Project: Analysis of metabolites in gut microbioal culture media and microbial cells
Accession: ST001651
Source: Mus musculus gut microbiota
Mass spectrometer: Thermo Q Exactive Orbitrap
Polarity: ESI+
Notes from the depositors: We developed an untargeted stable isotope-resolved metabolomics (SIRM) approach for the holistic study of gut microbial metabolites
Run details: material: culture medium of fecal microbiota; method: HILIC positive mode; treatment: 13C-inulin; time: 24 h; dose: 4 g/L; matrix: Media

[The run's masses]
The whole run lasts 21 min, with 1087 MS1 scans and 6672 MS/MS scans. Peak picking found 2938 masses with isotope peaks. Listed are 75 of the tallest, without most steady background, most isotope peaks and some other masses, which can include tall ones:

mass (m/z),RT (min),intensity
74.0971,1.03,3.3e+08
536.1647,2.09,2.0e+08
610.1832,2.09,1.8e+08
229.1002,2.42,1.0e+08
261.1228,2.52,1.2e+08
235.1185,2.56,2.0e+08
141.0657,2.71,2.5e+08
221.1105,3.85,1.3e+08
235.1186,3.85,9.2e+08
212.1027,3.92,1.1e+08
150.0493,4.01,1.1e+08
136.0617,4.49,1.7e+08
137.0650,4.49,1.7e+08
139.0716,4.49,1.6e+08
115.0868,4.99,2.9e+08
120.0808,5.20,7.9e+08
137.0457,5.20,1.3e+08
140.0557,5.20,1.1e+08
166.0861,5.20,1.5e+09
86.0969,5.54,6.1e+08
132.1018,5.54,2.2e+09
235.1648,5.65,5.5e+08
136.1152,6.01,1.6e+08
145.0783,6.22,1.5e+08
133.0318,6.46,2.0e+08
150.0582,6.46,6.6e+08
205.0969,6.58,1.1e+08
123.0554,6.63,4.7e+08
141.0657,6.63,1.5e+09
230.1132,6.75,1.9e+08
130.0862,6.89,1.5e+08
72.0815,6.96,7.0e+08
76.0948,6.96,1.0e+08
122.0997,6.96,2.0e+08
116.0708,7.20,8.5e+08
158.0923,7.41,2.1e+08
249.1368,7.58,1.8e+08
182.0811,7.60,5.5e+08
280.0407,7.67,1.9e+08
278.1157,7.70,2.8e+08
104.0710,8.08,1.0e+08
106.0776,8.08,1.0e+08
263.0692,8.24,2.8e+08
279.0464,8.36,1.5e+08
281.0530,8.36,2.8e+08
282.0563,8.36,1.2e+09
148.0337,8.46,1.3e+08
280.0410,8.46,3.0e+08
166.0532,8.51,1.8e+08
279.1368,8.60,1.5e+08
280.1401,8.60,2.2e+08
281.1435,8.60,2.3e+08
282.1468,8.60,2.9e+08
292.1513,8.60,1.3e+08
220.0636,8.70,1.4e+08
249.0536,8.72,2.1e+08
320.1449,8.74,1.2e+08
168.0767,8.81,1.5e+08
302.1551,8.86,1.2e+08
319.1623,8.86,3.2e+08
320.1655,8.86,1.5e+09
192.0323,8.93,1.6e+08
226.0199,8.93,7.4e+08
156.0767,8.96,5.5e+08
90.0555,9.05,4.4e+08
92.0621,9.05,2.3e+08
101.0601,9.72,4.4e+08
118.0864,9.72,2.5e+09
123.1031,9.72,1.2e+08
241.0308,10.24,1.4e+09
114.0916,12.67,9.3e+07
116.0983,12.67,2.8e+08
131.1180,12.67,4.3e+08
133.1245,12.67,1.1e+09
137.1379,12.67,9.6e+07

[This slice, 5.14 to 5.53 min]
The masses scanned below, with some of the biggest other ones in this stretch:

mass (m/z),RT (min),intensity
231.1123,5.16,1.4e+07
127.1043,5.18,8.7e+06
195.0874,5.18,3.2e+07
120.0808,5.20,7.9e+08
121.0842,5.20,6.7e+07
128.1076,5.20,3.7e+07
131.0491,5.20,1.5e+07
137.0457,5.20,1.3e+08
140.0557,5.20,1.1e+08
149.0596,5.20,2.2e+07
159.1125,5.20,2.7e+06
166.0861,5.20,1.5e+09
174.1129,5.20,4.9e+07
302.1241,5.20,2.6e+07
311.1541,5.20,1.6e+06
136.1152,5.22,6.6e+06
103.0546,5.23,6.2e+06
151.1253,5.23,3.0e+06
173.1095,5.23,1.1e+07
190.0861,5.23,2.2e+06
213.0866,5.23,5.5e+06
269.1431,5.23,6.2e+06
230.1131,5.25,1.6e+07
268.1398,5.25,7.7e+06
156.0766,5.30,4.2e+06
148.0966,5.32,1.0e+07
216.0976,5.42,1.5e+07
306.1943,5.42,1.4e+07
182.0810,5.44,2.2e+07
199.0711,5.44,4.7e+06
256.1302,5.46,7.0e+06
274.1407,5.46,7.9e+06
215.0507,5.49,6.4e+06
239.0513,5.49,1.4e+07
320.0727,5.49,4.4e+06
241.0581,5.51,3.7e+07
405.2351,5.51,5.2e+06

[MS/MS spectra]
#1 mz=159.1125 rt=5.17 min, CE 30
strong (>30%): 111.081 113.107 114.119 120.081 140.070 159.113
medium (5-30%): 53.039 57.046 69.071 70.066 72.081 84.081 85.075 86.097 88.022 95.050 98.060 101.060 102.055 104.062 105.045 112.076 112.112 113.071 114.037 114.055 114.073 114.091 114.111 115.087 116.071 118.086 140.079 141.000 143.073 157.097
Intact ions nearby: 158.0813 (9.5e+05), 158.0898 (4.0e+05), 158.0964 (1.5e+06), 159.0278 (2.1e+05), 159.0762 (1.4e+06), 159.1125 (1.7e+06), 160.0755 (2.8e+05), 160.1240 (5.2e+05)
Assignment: Likely formula C7H14N2O2 ([M+H]+, ion C7H15N2O2+).

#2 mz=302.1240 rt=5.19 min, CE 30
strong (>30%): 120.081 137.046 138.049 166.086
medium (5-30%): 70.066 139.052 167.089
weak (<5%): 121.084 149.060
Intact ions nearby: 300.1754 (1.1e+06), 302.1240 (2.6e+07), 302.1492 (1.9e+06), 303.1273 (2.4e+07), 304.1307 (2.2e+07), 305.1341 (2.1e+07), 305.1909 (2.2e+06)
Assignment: Small ions: 120.081 C8H10N+, 70.066 C4H8N+. Often a marker: 120.081 (phenylalanine immonium); isomers are possible.

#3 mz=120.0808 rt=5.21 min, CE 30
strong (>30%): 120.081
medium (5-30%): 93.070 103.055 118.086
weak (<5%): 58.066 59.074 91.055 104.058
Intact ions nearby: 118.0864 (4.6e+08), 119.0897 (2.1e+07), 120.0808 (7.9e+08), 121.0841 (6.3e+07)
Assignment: Composition C8H10N+; not identified further.

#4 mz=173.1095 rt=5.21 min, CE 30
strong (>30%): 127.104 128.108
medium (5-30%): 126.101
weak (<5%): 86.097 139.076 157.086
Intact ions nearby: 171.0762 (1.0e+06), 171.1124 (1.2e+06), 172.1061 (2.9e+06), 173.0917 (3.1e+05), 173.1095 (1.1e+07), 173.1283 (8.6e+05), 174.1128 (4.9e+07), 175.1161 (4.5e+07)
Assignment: Precursor loses CH2O2 to 127.104.

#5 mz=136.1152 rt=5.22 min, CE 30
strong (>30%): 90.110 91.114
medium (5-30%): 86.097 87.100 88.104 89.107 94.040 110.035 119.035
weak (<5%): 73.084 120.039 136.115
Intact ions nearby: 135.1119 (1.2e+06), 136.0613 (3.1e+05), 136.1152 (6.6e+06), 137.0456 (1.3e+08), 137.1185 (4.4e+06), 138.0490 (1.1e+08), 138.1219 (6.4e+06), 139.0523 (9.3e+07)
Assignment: Precursor loses CH2O2 to 90.110.

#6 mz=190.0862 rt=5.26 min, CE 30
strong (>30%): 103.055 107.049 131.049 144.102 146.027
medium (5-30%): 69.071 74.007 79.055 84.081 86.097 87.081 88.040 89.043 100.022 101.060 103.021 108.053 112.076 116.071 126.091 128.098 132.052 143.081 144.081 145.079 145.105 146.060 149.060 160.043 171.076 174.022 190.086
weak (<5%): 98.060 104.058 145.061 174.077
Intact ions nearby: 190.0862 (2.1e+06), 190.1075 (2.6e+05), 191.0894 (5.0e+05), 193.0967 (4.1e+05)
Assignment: Tentative composition C11H12NO2+. (p = 0.79).
Assigned peaks:
  69.071 = C5H9+
  79.055 = C6H7+
  88.040 = C3H6NO2+
  98.060 = C5H8NO+
  101.060 = C5H9O2+
  103.055 = C8H7+
  107.049 = C7H7O+
  131.049 = C9H7O+
  144.081 = C10H10N+
  146.060 = C9H8NO+
  149.060 = C9H9O2+
  190.086 = precursor

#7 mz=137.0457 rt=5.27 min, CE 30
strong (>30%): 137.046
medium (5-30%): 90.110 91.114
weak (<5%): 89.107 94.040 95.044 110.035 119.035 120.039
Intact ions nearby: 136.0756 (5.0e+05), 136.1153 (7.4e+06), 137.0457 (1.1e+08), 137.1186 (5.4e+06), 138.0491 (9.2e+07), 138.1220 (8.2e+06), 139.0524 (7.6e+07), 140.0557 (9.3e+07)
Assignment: Small ions: 110.035 C4H4N3O+.

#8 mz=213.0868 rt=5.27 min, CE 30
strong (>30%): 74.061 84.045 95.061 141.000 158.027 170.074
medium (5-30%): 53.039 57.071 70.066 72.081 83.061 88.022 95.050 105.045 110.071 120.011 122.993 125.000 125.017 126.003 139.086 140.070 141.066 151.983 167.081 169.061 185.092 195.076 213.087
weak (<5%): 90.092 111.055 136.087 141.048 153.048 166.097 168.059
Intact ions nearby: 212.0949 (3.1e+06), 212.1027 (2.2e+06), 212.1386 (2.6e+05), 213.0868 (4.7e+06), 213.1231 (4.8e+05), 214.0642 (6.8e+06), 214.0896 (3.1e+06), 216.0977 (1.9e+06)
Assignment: Precursor loses H2O to 195.076, CH2O2 to 167.081, C5H7NO3 to 84.045. Small ions: 169.061 C7H9N2O3+, 141.066 C6H9N2O2+, 110.071 C5H8N3+, 105.045 C6H5N2+, 95.061 C5H7N2+, 95.050 C6H7O+, 84.045 C4H6NO+, 83.061 C4H7N2+, 74.061 C3H8NO+, 72.081 C4H10N+, 70.066 C4H8N+, 57.071 C4H9+, 53.039 C4H5+. Often a marker: 110.071 (histidine immonium), 84.045 (glutamate or glutamine fragment); isomers are possible.

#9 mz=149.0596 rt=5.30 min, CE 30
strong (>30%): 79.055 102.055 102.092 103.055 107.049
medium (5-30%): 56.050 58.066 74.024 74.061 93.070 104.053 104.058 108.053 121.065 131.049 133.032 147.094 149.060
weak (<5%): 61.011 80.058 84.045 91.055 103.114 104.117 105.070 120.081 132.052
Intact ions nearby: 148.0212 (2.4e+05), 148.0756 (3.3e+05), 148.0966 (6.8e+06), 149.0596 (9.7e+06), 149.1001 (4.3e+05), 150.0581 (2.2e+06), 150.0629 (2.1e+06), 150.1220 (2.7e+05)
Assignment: Likely formula C9H8O2 ([M+H]+, ion C9H9O2+). (p = 0.95).
Assigned peaks:
  79.055 = C6H7+
  93.070 = C7H9+
  103.055 = C8H7+
  107.049 = C7H7O+
  121.065 = C8H9O+
  131.049 = C9H7O+
  149.060 = precursor

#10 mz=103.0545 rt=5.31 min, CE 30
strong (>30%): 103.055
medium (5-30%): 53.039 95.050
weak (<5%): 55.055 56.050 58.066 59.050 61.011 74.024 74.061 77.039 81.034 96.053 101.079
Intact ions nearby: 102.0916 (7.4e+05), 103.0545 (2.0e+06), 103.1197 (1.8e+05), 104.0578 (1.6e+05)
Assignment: Comes out with scan 9, which has this ion among its fragments, so it may be a piece formed before the scan. Without that clue: Composition C8H7+; not identified further.

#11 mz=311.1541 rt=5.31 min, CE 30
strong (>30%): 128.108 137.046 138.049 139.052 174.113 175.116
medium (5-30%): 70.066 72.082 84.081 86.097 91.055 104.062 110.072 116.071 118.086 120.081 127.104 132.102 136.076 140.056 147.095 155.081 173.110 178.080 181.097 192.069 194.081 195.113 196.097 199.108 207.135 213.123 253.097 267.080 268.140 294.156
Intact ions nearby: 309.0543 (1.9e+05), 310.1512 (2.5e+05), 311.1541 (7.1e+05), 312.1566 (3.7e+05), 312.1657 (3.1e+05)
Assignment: Small ions: 128.108 C7H14NO+, 120.081 C8H10N+, 118.086 C5H12NO2+, 116.071 C5H10NO2+, 91.055 C7H7+, 86.097 C5H12N+, 84.081 C5H10N+, 72.082 C4H10N+, 70.066 C4H8N+.

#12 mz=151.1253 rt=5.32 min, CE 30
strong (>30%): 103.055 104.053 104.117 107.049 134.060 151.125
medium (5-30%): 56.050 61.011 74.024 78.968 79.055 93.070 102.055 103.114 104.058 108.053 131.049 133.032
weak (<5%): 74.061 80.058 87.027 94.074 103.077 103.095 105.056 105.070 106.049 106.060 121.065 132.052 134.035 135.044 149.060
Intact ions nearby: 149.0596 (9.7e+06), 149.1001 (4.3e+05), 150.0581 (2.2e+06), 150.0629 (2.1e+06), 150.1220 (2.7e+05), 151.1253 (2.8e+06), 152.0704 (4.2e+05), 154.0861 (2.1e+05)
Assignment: Small ions: 93.070 C7H9+, 79.055 C6H7+, 56.050 C3H6N+.

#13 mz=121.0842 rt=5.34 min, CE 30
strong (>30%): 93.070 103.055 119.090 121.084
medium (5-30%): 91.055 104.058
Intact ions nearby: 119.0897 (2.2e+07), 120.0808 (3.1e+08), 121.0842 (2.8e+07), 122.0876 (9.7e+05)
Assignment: Composition C8H10N+; not identified further. What was isolated is the M+1 isotope of that ion. (p = 0.98)

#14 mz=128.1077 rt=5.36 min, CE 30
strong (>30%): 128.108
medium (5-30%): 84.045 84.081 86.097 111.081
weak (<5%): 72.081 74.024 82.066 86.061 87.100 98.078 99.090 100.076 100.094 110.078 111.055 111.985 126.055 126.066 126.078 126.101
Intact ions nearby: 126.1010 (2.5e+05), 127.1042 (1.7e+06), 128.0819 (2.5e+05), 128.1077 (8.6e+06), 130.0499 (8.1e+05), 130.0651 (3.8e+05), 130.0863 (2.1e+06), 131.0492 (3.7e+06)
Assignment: Tentative composition C7H14NO+. (p = 0.85).
Assigned peaks:
  72.081 = C4H10N+
  82.066 = C5H8N+
  84.045 = C4H6NO+
  84.081 = C5H10N+
  86.061 = C4H8NO+
  86.097 = C5H12N+
  100.076 = C5H10NO+
  111.081 = C7H11O+
  128.108 = precursor

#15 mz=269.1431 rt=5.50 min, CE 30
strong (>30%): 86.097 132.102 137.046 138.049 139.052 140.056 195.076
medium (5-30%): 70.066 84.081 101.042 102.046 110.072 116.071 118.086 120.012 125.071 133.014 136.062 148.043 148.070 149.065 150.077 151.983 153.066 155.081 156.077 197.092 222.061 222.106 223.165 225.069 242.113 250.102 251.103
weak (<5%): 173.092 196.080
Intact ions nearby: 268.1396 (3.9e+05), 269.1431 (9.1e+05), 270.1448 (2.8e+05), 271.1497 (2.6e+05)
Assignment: Small ions: 86.097 C5H12N+, 84.081 C5H10N+, 70.066 C4H8N+. Often a marker: 86.097 (leucine or isoleucine immonium); isomers are possible.

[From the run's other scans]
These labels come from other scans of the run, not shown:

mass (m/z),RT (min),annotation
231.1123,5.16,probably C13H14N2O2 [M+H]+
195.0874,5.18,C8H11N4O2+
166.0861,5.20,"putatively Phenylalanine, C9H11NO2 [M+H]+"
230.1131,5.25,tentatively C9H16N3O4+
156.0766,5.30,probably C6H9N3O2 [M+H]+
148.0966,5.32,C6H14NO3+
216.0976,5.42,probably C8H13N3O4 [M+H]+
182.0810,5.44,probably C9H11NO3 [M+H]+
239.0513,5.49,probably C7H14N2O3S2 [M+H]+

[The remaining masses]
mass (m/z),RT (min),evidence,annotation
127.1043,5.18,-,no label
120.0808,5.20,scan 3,probably C8H10N+
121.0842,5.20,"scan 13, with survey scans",probably an isotope peak of 120.0808
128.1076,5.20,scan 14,tentatively C7H14NO+
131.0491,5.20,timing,probably [M+H-H2O]+ of the molecule that gives 149.0596 (C9H8O2)
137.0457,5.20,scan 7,no label
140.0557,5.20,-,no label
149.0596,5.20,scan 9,probably C9H8O2 [M+H]+
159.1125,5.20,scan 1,probably C7H14N2O2 [M+H]+
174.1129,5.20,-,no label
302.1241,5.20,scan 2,no label
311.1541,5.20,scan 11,no label
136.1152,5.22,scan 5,no label
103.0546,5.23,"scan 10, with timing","C8H7+, probably an in-source fragment of the molecule that gives 149.0596 (C9H8O2)"
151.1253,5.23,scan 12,no label
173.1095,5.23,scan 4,no label
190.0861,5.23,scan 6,tentatively C11H12NO2+
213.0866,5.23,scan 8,no label
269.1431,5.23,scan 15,no label
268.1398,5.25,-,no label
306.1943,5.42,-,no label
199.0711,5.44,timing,probably [M+H-NH3]+ of the molecule that gives 216.0976 (C8H13N3O4)
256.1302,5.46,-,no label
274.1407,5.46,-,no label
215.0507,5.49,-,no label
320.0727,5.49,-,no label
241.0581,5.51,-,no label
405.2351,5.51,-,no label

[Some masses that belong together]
- At 5.20 min, 3 masses probably come from one molecule, C9H8O2: 149.0596 [M+H]+, 131.0491 [M+H-H2O]+ and 103.0546 fragment.
- At 5.42 min, 2 masses probably come from one molecule, C8H13N3O4: 216.0976 [M+H]+ and 199.0711 [M+H-NH3]+.